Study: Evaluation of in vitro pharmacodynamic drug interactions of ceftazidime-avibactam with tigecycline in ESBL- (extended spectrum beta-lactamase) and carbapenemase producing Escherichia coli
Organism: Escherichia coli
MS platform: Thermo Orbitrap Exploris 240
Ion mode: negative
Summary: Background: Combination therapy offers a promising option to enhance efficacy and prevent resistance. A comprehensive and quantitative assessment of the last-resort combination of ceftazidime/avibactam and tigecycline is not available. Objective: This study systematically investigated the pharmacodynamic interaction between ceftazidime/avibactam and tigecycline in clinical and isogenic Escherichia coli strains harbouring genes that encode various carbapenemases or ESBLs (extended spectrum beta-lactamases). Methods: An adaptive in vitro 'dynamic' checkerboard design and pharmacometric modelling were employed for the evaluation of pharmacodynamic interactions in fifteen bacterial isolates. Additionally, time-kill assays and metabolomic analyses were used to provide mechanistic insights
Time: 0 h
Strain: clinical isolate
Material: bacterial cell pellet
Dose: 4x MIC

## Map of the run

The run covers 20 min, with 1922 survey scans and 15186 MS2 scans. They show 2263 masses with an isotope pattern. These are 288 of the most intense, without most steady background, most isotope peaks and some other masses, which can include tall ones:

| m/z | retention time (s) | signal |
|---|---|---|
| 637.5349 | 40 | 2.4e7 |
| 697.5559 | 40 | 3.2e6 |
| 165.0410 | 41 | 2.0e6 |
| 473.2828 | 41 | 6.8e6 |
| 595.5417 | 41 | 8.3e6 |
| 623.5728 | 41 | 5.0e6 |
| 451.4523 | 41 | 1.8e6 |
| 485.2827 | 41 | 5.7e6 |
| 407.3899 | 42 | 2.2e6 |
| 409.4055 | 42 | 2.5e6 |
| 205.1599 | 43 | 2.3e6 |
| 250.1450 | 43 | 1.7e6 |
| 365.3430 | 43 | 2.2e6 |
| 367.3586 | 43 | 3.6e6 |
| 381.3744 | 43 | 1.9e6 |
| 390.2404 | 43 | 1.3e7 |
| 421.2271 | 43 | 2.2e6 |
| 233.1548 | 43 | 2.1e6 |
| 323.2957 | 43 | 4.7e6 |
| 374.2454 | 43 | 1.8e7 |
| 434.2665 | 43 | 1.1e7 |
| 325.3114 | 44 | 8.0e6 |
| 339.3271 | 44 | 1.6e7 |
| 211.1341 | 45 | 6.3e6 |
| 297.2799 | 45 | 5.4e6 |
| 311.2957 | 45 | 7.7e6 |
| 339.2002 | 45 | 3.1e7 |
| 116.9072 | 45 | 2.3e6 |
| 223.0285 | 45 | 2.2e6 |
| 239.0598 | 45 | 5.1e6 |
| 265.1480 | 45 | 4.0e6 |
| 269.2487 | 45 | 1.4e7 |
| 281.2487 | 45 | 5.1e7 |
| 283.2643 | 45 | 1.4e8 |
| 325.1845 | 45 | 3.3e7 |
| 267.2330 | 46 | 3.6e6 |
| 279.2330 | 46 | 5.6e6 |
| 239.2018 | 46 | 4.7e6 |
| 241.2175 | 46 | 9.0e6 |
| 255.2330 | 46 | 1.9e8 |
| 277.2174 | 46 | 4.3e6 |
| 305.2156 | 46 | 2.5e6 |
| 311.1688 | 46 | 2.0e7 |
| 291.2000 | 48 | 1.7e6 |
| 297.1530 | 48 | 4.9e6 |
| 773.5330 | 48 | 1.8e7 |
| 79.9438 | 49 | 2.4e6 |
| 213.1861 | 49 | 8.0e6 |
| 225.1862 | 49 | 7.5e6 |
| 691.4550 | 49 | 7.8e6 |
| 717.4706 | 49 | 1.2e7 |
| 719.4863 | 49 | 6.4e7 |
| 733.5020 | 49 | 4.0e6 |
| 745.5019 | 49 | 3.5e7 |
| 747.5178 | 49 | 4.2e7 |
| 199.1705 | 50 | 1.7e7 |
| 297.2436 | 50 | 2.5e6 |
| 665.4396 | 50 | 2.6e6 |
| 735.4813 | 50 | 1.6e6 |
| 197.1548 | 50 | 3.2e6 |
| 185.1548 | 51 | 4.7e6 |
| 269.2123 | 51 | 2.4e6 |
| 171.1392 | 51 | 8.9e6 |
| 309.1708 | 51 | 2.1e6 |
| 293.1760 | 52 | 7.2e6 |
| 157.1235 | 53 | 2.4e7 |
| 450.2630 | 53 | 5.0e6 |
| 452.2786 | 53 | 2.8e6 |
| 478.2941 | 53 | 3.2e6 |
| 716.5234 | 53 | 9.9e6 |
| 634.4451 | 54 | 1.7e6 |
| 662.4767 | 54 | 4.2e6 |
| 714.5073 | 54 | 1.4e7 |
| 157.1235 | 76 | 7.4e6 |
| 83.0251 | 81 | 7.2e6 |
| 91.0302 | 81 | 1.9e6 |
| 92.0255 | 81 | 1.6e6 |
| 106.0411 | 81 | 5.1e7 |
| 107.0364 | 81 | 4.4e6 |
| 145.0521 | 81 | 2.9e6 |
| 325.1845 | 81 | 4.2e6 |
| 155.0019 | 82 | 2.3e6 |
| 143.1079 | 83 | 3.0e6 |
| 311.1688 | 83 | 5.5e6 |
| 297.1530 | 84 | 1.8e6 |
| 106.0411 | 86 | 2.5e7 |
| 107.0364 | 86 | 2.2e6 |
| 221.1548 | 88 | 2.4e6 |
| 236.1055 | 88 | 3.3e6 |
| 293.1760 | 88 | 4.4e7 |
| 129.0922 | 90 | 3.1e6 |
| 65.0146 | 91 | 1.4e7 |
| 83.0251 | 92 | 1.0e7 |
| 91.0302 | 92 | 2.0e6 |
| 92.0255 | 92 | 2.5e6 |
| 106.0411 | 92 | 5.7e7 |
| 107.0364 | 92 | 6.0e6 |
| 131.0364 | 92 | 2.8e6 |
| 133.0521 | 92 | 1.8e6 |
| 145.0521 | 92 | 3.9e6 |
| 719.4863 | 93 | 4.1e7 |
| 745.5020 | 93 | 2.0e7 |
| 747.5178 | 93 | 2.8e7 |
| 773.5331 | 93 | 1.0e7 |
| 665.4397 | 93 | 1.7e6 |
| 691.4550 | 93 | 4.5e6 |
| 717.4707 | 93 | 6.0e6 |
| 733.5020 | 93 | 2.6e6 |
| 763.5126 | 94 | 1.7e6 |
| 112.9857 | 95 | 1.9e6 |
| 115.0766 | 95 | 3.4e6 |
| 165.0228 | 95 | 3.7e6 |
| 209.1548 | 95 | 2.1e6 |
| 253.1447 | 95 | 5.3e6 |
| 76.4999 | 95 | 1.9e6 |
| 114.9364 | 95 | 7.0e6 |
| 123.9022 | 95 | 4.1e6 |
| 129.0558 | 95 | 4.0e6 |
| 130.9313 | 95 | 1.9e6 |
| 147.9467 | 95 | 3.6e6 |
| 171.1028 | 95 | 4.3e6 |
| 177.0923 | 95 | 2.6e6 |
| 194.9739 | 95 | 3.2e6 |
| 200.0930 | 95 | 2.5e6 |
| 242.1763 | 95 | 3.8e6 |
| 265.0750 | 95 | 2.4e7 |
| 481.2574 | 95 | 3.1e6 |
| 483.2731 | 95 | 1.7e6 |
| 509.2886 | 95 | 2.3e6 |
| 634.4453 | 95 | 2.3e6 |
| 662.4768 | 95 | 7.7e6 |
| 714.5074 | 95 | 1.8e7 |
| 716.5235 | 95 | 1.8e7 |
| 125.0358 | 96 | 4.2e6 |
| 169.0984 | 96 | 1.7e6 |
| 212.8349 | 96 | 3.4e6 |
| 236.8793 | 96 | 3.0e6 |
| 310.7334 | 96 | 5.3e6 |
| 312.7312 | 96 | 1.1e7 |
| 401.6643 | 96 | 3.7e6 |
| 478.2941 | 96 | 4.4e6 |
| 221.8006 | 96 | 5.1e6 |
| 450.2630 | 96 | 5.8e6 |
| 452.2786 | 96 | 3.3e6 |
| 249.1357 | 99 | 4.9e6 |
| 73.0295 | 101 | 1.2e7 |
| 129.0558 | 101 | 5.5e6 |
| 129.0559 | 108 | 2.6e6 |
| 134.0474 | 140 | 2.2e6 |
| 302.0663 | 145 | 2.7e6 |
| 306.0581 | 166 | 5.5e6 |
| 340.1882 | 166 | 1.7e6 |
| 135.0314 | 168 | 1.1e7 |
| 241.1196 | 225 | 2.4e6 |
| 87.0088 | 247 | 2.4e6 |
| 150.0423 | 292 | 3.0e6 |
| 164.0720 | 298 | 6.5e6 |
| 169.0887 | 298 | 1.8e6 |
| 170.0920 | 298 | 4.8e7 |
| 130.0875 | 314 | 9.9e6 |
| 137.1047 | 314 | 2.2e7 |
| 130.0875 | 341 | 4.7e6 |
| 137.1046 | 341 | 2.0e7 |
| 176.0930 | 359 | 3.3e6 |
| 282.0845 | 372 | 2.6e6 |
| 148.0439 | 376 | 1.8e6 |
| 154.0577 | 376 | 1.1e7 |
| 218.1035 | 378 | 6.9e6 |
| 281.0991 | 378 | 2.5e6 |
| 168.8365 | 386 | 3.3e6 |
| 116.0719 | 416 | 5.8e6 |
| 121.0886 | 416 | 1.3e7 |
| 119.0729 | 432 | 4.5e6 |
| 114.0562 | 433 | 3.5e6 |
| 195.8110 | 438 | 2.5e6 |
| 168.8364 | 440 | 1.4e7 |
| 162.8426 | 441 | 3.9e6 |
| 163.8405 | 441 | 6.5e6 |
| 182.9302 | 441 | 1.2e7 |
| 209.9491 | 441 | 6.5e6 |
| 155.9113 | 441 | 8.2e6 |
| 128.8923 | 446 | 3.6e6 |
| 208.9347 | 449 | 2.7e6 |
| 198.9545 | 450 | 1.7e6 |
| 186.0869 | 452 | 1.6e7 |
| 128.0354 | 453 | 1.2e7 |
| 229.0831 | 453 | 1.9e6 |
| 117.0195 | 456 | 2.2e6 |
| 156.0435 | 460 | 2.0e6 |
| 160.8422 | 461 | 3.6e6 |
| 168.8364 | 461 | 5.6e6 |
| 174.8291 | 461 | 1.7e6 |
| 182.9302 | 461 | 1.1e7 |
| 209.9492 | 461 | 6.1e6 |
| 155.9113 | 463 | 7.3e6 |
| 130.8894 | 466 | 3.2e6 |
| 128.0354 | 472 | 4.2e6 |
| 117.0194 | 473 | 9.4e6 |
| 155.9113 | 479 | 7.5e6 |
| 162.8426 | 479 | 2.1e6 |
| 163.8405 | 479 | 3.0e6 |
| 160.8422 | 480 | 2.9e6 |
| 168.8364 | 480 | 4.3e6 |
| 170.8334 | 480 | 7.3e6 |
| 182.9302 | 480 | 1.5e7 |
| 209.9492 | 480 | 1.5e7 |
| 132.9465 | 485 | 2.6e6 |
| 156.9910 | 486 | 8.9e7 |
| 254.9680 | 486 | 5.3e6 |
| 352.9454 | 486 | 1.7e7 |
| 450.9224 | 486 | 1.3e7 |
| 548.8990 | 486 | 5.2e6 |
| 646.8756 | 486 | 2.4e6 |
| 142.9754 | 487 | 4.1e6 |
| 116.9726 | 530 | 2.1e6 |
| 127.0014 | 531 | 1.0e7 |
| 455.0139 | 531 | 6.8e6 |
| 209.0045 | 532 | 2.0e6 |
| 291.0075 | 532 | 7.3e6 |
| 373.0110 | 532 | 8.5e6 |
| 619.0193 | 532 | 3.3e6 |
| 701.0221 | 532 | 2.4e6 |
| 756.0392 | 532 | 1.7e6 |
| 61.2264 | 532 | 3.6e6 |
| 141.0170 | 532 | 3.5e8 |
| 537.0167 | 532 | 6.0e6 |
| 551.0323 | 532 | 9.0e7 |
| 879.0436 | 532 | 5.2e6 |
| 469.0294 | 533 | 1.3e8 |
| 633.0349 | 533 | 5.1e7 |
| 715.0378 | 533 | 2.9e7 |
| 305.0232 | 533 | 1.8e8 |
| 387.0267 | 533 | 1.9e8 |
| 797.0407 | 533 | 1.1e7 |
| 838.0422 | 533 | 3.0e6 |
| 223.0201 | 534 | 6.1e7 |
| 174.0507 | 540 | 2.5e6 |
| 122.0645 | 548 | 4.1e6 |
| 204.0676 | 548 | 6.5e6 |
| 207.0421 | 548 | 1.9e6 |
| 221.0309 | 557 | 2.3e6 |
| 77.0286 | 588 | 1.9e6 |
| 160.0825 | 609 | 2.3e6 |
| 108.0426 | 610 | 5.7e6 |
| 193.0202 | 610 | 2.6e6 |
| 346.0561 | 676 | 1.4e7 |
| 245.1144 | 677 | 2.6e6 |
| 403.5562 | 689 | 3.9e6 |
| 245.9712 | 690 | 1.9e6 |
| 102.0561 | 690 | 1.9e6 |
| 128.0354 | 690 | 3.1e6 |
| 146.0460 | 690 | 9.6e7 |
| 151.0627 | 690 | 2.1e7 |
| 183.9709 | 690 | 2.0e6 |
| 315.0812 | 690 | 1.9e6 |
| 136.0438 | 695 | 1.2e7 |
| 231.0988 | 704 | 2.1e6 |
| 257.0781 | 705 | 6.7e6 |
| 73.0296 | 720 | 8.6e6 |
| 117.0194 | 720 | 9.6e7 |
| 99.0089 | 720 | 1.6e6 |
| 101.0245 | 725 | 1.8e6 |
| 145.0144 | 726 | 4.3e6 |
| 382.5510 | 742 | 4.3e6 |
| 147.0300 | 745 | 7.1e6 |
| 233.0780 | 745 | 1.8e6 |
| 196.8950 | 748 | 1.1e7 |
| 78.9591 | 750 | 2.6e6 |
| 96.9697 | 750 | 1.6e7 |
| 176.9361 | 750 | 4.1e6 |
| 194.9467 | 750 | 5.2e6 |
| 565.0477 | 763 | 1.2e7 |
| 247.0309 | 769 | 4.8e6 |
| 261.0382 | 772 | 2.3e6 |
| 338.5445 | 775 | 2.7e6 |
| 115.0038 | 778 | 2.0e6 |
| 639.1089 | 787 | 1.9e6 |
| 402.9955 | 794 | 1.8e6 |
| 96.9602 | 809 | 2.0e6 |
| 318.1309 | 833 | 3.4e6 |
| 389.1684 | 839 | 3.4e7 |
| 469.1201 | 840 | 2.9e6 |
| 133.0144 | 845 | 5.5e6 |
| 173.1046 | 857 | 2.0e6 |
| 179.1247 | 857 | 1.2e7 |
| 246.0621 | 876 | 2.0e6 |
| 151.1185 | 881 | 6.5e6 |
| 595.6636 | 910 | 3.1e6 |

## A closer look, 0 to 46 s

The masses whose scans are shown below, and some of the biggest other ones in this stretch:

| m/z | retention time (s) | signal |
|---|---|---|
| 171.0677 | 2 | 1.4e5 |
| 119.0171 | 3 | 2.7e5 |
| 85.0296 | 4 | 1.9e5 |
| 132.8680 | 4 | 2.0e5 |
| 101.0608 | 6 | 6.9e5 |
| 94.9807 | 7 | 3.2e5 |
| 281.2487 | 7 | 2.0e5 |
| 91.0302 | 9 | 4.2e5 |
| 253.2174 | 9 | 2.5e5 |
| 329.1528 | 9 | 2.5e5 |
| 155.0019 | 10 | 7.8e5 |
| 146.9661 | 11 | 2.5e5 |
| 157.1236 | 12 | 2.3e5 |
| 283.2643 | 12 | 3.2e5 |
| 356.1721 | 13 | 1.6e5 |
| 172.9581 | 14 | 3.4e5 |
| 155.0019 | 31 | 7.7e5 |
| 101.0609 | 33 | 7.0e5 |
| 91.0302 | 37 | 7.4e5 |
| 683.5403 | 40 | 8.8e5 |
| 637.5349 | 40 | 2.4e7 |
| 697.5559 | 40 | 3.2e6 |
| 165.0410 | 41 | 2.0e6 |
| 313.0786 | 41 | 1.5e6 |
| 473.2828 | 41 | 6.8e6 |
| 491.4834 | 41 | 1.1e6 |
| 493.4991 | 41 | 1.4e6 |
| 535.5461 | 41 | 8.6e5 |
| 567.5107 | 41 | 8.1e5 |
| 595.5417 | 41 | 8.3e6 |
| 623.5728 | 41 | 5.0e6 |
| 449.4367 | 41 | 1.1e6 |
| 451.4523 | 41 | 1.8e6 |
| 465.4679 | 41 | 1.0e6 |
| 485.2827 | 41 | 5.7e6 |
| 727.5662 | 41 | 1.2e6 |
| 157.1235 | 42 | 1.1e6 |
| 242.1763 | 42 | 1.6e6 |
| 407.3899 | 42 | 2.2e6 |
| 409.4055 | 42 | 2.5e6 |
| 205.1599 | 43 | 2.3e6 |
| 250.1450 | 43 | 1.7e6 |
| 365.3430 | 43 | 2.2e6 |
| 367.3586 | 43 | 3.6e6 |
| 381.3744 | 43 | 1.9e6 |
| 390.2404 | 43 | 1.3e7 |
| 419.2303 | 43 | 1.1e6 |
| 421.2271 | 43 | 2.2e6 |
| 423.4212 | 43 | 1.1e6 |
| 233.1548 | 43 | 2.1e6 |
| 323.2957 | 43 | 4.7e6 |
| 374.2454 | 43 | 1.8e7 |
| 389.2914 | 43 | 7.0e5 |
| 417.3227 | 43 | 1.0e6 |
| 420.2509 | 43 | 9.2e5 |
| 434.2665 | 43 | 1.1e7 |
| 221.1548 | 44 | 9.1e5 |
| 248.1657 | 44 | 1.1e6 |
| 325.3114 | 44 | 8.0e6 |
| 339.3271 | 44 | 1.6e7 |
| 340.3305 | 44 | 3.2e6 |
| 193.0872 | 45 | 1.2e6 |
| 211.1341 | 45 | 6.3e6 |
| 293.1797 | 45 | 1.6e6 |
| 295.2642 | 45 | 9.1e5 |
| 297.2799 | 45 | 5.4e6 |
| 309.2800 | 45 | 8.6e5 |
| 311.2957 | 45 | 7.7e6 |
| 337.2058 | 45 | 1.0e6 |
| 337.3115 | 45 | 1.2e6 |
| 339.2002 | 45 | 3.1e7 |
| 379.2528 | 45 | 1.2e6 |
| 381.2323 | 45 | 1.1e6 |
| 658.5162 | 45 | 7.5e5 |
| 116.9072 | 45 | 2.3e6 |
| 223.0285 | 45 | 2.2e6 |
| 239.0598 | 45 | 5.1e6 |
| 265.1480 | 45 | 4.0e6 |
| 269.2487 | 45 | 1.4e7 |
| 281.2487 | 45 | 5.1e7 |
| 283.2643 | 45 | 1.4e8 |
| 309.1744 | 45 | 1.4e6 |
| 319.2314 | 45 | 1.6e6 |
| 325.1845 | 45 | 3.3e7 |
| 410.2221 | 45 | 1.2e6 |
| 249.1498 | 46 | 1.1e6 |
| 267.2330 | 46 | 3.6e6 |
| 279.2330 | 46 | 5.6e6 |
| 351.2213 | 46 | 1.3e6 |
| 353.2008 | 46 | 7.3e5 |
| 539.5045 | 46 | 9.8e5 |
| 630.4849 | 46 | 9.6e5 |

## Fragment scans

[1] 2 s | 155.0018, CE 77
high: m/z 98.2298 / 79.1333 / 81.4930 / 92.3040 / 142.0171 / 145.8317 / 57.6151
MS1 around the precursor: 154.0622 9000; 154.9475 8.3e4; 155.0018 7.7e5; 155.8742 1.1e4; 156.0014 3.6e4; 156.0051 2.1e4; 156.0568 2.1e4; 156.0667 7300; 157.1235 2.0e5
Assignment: Tentative composition C3H7O5S-. This scan alone may not settle the call. Much of the strong signal is not assigned to this ion.

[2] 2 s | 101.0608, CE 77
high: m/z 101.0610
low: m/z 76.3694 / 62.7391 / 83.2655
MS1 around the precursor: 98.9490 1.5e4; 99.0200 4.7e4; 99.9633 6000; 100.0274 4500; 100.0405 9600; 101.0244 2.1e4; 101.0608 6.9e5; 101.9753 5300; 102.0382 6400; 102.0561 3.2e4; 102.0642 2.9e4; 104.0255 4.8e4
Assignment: Ion formula C5H9O2-; adduct and structure open. This scan alone may not settle the call.

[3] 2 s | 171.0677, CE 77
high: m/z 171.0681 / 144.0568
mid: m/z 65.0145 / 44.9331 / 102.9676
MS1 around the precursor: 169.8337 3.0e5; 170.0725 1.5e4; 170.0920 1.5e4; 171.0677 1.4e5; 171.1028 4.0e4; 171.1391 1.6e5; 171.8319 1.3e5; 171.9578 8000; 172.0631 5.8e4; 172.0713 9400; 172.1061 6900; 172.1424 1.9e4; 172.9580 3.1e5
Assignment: Likely formula C9H8N4 ([M-H]-, ion C9H7N4-). The spectrum may be mixed.
Ranked candidates for C9H8N4 [M-H]-:
- 8% C=C1CC(C)=NC(C#N)=C(C#N)N1
- 4% 2-(6-methyl-1H-imidazo[4,5-b]pyridin-2-yl)acetonitrile, Cc1cnc2nc(CC#N)[nH]c2c1
- 88% none of these
Peak assignments:
- m/z 65.0145 C3HN2-
- m/z 144.0568 C8H6N3-
- m/z 171.0681 C9H7N4- precursor

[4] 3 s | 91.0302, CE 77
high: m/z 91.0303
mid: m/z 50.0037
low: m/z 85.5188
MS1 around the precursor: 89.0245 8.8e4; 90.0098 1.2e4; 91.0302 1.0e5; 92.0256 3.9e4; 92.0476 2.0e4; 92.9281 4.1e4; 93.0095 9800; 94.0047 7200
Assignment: Likely formula C5H4N2 ([M-H]-, ion C5H3N2-). This scan alone may not settle the call.
Ranked candidates for C5H4N2 [M-H]-:
- 39% Pyrrole-2-carbonitrile, N#Cc1ccc[nH]1
- 6% 1H-pyrrole-3-carbonitrile, N#Cc1cc[nH]c1
- 55% none of these
Peak assignments:
- m/z 50.0037 C3N-
- m/z 91.0303 C5H3N2- precursor

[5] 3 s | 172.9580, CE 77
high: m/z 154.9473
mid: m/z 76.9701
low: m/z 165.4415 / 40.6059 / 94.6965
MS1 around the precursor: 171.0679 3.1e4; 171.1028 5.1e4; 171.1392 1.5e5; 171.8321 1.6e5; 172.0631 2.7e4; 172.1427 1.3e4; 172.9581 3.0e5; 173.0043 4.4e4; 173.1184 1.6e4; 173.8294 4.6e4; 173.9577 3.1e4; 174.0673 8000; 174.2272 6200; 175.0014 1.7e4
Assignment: Ion formula C2H5O5S2-; adduct and structure open. This scan alone may not settle the call.
Peak assignments:
- m/z 76.9701 CHO2S-
- m/z 154.9473 C2H3O4S2-

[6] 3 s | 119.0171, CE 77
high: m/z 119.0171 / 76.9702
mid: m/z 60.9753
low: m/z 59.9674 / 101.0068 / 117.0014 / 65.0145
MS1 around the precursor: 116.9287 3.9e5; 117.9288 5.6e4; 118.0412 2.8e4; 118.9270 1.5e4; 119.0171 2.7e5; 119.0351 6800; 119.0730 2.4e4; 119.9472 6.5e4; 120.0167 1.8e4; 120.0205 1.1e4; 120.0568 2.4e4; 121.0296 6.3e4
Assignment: Tentative composition C4H7O2S-. Likely class: Sulfonyls.
Peak assignments:
- m/z 60.9753 CHOS-
- m/z 76.9702 CHO2S-
- m/z 101.0068 C4H5OS-
- m/z 119.0171 C4H7O2S- precursor

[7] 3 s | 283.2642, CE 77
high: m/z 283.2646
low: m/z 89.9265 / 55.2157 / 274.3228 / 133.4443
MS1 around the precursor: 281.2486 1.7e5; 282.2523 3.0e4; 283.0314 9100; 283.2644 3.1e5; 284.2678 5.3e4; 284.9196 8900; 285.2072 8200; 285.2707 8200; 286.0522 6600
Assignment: Ion formula C18H35O2-; adduct and structure open. This scan alone may not settle the call.

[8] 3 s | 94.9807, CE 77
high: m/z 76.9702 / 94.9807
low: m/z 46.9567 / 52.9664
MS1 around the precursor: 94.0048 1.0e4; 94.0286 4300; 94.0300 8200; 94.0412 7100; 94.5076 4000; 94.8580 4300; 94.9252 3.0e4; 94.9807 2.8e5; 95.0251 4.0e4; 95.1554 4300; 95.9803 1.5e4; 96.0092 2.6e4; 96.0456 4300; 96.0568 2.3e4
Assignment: Ion formula CH3O3S-; adduct and structure open. This scan alone may not settle the call.
Ranked candidates for CH4O3S [M-H]-:
- 22% Methanesulfonic acid, CS(=O)(=O)O
- 5% C=S(=O)(O)O
- 3% hydroxymethanesulfinic acid, O=S(O)CO
- 70% none of these
Peak assignments:
- m/z 76.9702 CHO2S-
- m/z 94.9807 CH3O3S- precursor

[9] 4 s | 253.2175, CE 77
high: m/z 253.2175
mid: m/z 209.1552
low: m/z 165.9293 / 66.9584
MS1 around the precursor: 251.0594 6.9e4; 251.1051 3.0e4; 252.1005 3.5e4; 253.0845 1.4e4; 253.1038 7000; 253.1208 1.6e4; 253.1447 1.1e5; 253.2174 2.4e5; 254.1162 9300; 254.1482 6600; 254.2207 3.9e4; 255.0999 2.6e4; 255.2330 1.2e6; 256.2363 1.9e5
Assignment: Tentatively the lipid FA 16:1 (C16H30O2, [M-H]-).
Peak assignments:
- m/z 209.1552 C13H21O2-
- m/z 253.2175 C16H29O2- precursor

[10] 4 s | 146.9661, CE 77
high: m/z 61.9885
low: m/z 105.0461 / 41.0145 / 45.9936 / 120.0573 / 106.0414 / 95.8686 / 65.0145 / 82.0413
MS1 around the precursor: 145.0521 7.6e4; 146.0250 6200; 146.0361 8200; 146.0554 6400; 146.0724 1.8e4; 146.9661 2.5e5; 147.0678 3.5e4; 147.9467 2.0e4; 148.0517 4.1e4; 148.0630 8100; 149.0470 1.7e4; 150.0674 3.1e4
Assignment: No confident formula. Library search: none.

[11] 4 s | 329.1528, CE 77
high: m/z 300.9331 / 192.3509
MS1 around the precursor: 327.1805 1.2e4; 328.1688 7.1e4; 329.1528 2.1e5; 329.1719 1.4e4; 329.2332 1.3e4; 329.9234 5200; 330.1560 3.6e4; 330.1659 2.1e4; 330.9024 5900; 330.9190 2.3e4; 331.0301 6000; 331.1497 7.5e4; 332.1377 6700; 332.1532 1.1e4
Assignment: Ion formula C17H26ClO4-; adduct and structure open. This ion alone may not settle the call. Much of the strong signal is not assigned to this ion.

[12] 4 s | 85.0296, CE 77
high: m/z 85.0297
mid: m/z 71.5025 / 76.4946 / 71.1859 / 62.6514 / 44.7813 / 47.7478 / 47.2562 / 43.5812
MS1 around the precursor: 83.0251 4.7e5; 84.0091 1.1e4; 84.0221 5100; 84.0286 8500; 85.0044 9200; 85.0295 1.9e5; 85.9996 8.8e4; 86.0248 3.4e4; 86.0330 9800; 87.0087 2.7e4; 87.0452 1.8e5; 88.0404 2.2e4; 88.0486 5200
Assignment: Tentative composition C4H5O2-. This scan alone may not settle the call. Much of the strong signal is not assigned to this ion.

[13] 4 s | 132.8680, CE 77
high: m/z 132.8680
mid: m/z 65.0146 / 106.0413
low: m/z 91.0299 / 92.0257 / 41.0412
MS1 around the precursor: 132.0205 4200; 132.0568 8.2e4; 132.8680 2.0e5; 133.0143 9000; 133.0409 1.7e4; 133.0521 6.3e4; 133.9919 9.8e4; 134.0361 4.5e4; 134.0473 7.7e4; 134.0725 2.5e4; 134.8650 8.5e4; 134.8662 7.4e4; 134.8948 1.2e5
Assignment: No confident formula. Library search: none.

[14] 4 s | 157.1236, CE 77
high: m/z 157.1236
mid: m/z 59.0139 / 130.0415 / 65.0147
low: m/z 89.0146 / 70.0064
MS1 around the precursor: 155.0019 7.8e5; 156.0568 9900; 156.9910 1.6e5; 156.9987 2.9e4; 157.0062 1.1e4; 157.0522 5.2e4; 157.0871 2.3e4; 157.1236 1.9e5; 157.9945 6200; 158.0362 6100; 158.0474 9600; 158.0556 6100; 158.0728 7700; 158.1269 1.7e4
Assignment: Likely formula C9H18O2 ([M-H]-, ion C9H17O2-). The spectrum may be mixed.

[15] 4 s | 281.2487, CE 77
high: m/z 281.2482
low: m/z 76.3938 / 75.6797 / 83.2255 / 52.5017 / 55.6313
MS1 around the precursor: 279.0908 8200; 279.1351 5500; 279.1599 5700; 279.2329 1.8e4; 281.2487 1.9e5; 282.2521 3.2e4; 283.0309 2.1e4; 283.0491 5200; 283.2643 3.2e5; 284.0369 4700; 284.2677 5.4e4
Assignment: Ion formula C18H33O2-; adduct and structure open. This scan alone may not settle the call.

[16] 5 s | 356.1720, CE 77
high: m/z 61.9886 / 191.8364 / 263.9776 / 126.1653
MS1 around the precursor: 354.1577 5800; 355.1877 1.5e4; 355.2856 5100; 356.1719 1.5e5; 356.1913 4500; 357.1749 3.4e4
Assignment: Tentative composition C17H26NO7-. Much of the strong signal is not assigned to this ion.

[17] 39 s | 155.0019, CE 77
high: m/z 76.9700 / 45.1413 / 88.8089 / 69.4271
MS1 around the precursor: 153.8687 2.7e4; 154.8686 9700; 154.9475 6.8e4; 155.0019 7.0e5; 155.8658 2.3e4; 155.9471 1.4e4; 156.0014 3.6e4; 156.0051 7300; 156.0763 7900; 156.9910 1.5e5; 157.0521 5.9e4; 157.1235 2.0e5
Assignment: Tentative composition C3H7O5S-. This scan alone may not settle the call.

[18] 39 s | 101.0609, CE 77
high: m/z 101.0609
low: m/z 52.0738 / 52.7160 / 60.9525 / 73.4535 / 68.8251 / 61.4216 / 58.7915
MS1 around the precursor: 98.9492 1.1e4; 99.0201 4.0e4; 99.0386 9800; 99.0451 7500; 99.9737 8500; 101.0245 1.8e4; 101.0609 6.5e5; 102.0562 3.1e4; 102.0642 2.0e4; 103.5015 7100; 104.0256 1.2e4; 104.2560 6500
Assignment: Ion formula C5H9O2-; adduct and structure open. This scan alone may not settle the call.

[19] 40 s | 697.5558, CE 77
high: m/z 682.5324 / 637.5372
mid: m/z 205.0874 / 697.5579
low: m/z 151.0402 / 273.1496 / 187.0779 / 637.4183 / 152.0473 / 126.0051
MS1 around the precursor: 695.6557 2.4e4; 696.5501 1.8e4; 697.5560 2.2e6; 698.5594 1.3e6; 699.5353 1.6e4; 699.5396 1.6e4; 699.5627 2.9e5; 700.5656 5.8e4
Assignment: Reads as inorganic or metal-containing ion.

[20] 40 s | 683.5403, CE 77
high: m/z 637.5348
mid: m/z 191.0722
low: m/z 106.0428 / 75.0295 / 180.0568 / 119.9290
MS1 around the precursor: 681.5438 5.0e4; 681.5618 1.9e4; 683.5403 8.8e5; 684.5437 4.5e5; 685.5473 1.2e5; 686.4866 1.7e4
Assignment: Reads as inorganic or metal-containing ion.

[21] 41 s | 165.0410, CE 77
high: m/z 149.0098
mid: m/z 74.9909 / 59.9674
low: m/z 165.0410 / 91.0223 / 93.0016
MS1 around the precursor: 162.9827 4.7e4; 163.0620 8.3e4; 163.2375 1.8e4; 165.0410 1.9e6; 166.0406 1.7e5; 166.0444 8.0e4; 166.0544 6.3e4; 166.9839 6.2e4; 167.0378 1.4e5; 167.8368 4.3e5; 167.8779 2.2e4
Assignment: Tentative formulas, best first: C6H13OS2-, score 0.70. Top candidate: [M-H]- of C6H14OS2. Under C6H13OS2-: assigned ions: 149.0098 C5H9OS2-, 91.0223 C3H7OS-, 74.9909 C2H3OS-. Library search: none.

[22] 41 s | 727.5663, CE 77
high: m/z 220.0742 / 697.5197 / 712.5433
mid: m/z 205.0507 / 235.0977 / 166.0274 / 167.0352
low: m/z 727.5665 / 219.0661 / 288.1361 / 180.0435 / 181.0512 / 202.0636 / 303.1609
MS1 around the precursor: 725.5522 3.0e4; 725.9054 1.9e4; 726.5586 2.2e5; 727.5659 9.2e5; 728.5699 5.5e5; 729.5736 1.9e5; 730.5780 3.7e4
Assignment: Tentative composition C49H75O4-.
Ranked candidates for C49H76O4 [M-H]-:
- 43% ubiquinol-8, COc1c(O)c(C)c(CC=C(C)CCC=C(C)CCC=C(C)CCC=C(C)CCC=C(C)CCC=C(C)CCC=C(C)CCC=C(C)C)c(O)c1OC
- 57% none of these
Peak assignments:
- m/z 166.0274 C8H6O4-•
- m/z 167.0352 C8H7O4-
- m/z 181.0512 C9H9O4-
- m/z 205.0507 C11H9O4-
- m/z 219.0661 C12H11O4-
- m/z 220.0742 C12H12O4-•
- m/z 235.0977 C13H15O4-
- m/z 697.5197 C47H69O4-
- m/z 712.5433 C48H72O4-•
- m/z 727.5665 C49H75O4- precursor

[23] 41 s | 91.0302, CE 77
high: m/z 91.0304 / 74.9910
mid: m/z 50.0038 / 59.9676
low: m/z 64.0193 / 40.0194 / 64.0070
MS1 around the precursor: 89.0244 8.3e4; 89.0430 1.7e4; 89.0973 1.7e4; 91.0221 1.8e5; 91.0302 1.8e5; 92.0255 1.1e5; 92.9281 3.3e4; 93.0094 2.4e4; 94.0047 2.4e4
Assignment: No confident formula. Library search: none. The spectrum may be mixed.

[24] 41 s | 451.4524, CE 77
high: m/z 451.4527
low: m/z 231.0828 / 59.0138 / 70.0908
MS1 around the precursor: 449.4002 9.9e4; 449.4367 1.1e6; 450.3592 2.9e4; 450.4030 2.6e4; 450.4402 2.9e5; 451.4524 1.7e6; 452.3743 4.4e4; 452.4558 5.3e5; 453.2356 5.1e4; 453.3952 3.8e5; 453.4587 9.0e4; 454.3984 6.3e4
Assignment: Ion formula C30H59O2-; adduct and structure open.

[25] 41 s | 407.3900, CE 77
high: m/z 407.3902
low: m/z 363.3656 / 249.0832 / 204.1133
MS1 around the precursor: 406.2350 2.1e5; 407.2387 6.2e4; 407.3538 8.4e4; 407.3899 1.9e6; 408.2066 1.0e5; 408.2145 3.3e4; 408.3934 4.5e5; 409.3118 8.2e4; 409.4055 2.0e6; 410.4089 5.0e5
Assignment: Ion formula C27H51O2-; adduct and structure open. This scan alone may not settle the call.

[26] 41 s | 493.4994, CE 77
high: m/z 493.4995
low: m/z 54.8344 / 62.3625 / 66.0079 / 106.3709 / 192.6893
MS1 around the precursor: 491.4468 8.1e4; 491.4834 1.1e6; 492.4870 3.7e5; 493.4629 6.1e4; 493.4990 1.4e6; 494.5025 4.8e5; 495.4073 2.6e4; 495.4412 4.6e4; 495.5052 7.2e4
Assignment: Tentative composition C33H65O2-. This scan alone may not settle the call.

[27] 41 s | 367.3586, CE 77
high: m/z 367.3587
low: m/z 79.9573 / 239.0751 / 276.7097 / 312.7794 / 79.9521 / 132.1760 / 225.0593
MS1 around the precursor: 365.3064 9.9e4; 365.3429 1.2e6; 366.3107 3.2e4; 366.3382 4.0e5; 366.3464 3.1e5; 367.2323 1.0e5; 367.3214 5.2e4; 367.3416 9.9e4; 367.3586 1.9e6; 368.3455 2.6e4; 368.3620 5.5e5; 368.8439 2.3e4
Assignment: Tentative composition C24H47O2-.

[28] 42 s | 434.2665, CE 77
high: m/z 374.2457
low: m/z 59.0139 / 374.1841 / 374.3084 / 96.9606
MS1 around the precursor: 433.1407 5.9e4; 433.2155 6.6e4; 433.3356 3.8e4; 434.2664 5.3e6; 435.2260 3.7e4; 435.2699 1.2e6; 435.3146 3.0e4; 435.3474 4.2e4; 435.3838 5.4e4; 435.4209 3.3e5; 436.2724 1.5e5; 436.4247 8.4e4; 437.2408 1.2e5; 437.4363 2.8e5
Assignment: Likely formula C21H33N3O3 ([M+CH3COO]-, ion C23H36N3O5-). Likely class: Benzene and substituted derivatives.
Ranked candidates for C21H33N3O3 [M+CH3COO]-:
- 49% CC(C)(C)C(=O)Nc1cc(NC(=O)C(C)(C)C)cc(NC(=O)C(C)(C)C)c1
- 4% N-[3,5-bis(3-methylbutanoylamino)phenyl]-3-methylbutanamide, CC(C)CC(=O)Nc1cc(NC(=O)CC(C)C)cc(NC(=O)CC(C)C)c1
- 47% none of these
Peak assignments:
- m/z 59.0139 C2H3O2-
- m/z 374.2457 C21H32N3O3-

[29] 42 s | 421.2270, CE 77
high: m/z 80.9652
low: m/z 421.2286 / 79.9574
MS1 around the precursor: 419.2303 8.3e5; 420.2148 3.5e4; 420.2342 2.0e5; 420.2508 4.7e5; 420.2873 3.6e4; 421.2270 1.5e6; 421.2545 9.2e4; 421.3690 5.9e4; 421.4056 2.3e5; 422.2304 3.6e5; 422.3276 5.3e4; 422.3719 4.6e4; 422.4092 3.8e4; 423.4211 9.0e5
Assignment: [M-H]- of C20H38O7S; best candidate, uncertain: Docusate, CCCCC(CC)COC(=O)CC(C(=O)OCC(CC)CCCC)S(=O)(=O)O. Likely class: Fatty Acyls.
Ranked candidates for C20H38O7S [M-H]-:
- 52% Docusate, CCCCC(CC)COC(=O)CC(C(=O)OCC(CC)CCCC)S(=O)(=O)O
- 10% 1,4-dioctoxy-1,4-dioxobutane-2-sulfonic acid, CCCCCCCCOC(=O)CC(C(=O)OCCCCCCCC)S(=O)(=O)O
- 6% CC(COC(=O)CC(C(=O)OCC(C)CC(C)(C)C)S(=O)(=O)O)CC(C)(C)C
- 5% CCCC(C)C(CC)OC(=O)CC(C(=O)OC(CC)C(C)CCC)S(=O)(=O)O
- 27% none of these
Peak assignments:
- m/z 80.9652 HO3S-
- m/z 421.2286 C20H37O7S- precursor

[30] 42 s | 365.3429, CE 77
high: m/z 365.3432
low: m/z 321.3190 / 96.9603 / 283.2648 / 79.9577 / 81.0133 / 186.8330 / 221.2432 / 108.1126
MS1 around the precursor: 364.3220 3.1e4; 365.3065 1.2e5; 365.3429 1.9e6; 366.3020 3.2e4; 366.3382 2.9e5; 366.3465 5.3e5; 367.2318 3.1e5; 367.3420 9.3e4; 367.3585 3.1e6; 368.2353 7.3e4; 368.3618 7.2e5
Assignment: Tentative composition C24H45O2-. This scan alone may not settle the call.

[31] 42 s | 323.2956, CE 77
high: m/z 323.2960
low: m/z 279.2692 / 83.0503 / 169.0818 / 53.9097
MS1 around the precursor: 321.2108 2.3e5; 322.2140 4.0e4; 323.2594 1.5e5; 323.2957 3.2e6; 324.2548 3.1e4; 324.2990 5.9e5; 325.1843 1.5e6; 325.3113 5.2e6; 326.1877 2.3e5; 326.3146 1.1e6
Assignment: Ion formula C21H39O2-; adduct and structure open.
Ranked candidates for C21H40O2 [M-H]-:
- 14% CCCCCCC(C)CC1(C(=O)O)CCC(C)CC1CCCC
- 7% CCCCCCC(C)CC1(C(=O)O)CCCC(C)C1CCCC
- 4% CCCCCCC(C)CC1(C(=O)O)CCCCC1(C)CCCC
- 75% none of these
Peak assignments:
- m/z 83.0503 C5H7O-
- m/z 279.2692 C19H35O-
- m/z 323.2960 C21H39O2- precursor

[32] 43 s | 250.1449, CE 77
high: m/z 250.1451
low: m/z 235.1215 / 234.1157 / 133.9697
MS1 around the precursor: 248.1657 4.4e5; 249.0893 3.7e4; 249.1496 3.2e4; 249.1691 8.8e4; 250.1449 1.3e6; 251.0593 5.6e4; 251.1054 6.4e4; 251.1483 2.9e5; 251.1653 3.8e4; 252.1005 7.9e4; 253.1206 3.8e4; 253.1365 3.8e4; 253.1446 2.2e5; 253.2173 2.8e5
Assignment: Tentative composition C14H20NO3-.
Ranked candidates for C14H21NO3 [M-H]-:
- 8% 3,4-dimethoxy-N-(pentan-3-yl)benzamide, CCC(CC)NC(=O)c1ccc(OC)c(OC)c1
- 6% 3,4-dimethoxy-N-(3-methylbutyl)benzamide, COc1ccc(C(=O)NCCC(C)C)cc1OC
- 4% N-hexyl-4-hydroxy-3-methoxybenzamide, CCCCCCNC(=O)c1ccc(O)c(OC)c1 (in silico)
- 82% none of these
Peak assignments:
- m/z 235.1215 C13H17NO3-•
- m/z 250.1451 C14H20NO3- precursor

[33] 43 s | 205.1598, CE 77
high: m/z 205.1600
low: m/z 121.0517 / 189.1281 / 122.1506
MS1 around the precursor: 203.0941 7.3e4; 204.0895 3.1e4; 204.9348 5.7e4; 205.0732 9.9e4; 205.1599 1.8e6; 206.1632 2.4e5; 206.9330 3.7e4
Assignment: Likely formula C14H22O ([M-H]-, ion C14H21O-).

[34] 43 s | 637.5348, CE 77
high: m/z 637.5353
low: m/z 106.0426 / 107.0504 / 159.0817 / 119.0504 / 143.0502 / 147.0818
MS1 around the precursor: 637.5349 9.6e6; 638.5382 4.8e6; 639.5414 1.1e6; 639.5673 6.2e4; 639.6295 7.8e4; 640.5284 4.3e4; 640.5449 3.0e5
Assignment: Likely 2-octaprenylphenol, CC(C)=CCCC(C)=CCCC(C)=CCCC(C)=CCCC(C)=CCCC(C)=CCCC(C)=CCCC(C)=CCc1ccccc1O (C46H70O, [M-H]-). Likely class: Prenol lipids.
Ranked candidates for C46H70O [M-H]-:
- 72% 2-octaprenylphenol, CC(C)=CCCC(C)=CCCC(C)=CCCC(C)=CCCC(C)=CCCC(C)=CCCC(C)=CCCC(C)=CCc1ccccc1O
- 28% none of these
Peak assignments:
- m/z 106.0426 C7H6O-•
- m/z 107.0504 C7H7O- (*Cc1ccccc1O)
- m/z 119.0504 C8H7O-
- m/z 143.0502 C10H7O-
- m/z 147.0818 C10H11O- (*C(C)=CCc1ccccc1O)
- m/z 159.0817 C11H11O- (*CC(C)=CCc1ccccc1O)
- m/z 637.5353 C46H69O- precursor

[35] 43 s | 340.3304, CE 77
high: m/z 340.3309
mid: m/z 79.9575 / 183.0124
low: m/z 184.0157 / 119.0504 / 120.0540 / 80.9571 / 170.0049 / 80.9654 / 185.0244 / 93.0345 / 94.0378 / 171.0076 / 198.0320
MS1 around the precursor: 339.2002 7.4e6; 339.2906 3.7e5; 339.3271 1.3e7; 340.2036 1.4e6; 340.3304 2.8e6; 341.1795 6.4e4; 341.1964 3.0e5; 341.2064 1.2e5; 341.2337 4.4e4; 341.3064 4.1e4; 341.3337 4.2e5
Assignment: Tentative composition C22H43O2-. What was isolated is the M+1 isotope of that ion.

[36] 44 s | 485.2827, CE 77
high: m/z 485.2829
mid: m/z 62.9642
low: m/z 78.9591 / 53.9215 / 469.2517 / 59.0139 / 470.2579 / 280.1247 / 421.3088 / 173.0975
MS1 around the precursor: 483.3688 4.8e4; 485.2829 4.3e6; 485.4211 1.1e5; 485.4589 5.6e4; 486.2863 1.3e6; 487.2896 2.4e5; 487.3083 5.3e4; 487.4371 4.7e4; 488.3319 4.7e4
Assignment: Likely formula C29H43O4P ([M-H]-, ion C29H42O4P-).
Ranked candidates for C29H43O4P [M-H]-:
- 34% CC(C)(C)c1cc2c(c(C(C)(C)C)c1)OP(=O)(O)Oc1c(cc(C(C)(C)C)cc1C(C)(C)C)C2
- 6% CC(C)(C)c1cc(C(C)(C)C)c2cc1Cc1cc(c(C(C)(C)C)cc1C(C)(C)C)OP(=O)(O)O2
- 5% CC(C)(C)c1c2ccc(c1C(C)(C)C)OP(=O)(O)Oc1ccc(c(C(C)(C)C)c1C(C)(C)C)C2
- 5% CC(C)(C)c1cc2c(c(C(C)(C)C)c1)OP(O)Oc1c(cc(C(C)(C)C)c(O)c1C(C)(C)C)C2 (in silico)
- 50% none of these
Peak assignments:
- m/z 78.9591 O3P-
- m/z 173.0975 C12H13O-
- m/z 469.2517 C28H38O4P-
- m/z 485.2829 C29H42O4P- precursor

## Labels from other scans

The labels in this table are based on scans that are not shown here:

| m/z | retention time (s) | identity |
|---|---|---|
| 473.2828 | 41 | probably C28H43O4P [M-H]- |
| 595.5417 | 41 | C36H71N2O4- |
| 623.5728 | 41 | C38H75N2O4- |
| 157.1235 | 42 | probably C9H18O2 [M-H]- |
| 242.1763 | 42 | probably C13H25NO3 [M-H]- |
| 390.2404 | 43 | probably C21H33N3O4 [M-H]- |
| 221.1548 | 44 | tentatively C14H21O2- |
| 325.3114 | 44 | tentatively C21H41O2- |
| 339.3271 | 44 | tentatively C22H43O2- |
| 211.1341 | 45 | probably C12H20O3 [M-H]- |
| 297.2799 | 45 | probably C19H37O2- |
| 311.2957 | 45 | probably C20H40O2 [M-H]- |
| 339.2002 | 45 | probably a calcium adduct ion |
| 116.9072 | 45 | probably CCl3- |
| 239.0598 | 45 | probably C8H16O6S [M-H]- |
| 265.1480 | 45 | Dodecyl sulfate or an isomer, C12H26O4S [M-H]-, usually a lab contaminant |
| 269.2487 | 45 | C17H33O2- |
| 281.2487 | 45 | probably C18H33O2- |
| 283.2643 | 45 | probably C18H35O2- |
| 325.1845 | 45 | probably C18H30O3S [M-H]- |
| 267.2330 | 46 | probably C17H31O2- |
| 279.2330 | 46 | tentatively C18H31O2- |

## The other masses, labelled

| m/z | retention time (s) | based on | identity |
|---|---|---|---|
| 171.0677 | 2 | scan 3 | probably C9H8N4 [M-H]- (the spectrum may be mixed) |
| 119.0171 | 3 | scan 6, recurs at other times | tentatively C4H7O2S- (perhaps background, or a peak's tail) |
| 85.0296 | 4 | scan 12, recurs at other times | tentatively C4H5O2- (the spectrum may be mixed) (perhaps background, or a peak's tail) |
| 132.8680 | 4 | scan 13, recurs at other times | not assigned (perhaps background, or a peak's tail) |
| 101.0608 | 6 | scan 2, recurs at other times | probably C5H9O2- (perhaps background, or a peak's tail) |
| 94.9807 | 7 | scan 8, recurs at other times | probably CH3O3S- (perhaps background, or a peak's tail) |
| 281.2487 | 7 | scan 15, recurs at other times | probably C18H33O2- (perhaps background, or a peak's tail) |
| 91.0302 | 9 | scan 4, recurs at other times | probably C5H4N2 [M-H]- (perhaps background, or a peak's tail) |
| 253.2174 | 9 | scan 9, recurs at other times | tentatively FA 16:1, C16H30O2 [M-H]- (perhaps background, or a peak's tail) |
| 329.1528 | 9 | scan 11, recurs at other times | probably C17H26ClO4- (the spectrum may be mixed) (perhaps background, or a peak's tail) |
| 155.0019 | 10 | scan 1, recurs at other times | tentatively C3H7O5S- (the spectrum may be mixed) (perhaps background, or a peak's tail) |
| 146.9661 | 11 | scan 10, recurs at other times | not assigned (perhaps background, or a peak's tail) |
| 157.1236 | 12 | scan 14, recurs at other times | probably C9H18O2 [M-H]- (the spectrum may be mixed) (perhaps background, or a peak's tail) |
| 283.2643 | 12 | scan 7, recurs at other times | probably C18H35O2- (perhaps background, or a peak's tail) |
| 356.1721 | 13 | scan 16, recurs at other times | tentatively C17H26NO7- (the spectrum may be mixed) (perhaps background, or a peak's tail) |
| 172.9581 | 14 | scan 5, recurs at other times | probably C2H5O5S2- (perhaps background, or a peak's tail) |
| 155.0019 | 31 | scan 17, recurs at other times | tentatively C3H7O5S- (perhaps background, or a peak's tail) |
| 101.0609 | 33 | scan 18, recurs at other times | probably C5H9O2- (perhaps background, or a peak's tail) |
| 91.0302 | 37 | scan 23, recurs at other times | not assigned (perhaps background, or a peak's tail) |
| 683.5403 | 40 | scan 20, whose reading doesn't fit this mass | not assigned |
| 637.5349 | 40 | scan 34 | likely 2-octaprenylphenol, C46H70O [M-H]- |
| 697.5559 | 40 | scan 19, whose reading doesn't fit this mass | not assigned |
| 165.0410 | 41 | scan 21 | not assigned |
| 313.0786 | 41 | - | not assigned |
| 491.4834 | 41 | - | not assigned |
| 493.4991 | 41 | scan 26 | tentatively C33H65O2- |
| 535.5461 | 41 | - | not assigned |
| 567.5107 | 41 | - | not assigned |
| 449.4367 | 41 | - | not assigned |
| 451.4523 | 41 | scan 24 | probably C30H59O2- |
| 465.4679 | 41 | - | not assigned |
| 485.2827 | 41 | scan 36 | probably C29H43O4P [M-H]- |
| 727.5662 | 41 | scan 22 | tentatively C49H75O4- |
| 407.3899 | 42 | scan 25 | probably C27H51O2- |
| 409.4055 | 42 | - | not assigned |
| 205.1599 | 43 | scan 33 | probably C14H22O [M-H]- |
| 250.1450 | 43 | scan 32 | tentatively C14H20NO3- |
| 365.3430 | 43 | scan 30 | tentatively C24H45O2- |
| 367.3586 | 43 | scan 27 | tentatively C24H47O2- |
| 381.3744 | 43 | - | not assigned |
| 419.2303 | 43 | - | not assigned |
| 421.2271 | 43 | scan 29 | tentatively Docusate, C20H38O7S [M-H]-, usually a lab contaminant |
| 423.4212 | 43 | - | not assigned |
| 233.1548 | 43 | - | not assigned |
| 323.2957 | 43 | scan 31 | C21H39O2- |
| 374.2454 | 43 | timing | probably [M-H]- of the molecule that gives 434.2665 (C21H33N3O3) |
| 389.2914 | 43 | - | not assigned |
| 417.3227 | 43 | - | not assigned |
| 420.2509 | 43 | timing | probably [M+HCOO]- of the molecule that gives 434.2665 (C21H33N3O3) |
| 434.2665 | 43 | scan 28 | probably C21H33N3O3 [M+CH3COO]- |
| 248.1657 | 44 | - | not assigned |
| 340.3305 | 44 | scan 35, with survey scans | probably an isotope peak of 339.3271 |
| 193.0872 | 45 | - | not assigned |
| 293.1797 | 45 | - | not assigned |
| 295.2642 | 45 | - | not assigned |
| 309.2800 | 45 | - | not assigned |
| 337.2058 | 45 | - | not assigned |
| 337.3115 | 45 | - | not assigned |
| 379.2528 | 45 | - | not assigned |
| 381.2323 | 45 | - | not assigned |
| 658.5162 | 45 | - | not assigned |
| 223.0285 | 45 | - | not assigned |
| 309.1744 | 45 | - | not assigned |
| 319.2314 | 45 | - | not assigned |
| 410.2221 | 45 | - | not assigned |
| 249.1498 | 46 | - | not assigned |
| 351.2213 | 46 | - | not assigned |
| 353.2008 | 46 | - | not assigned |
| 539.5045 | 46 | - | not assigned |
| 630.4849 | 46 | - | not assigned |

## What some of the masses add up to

- At 43 s, 3 masses probably come from one molecule, C21H33N3O3: 434.2665 [M+CH3COO]-, 374.2454 [M-H]- and 420.2509 [M+HCOO]-.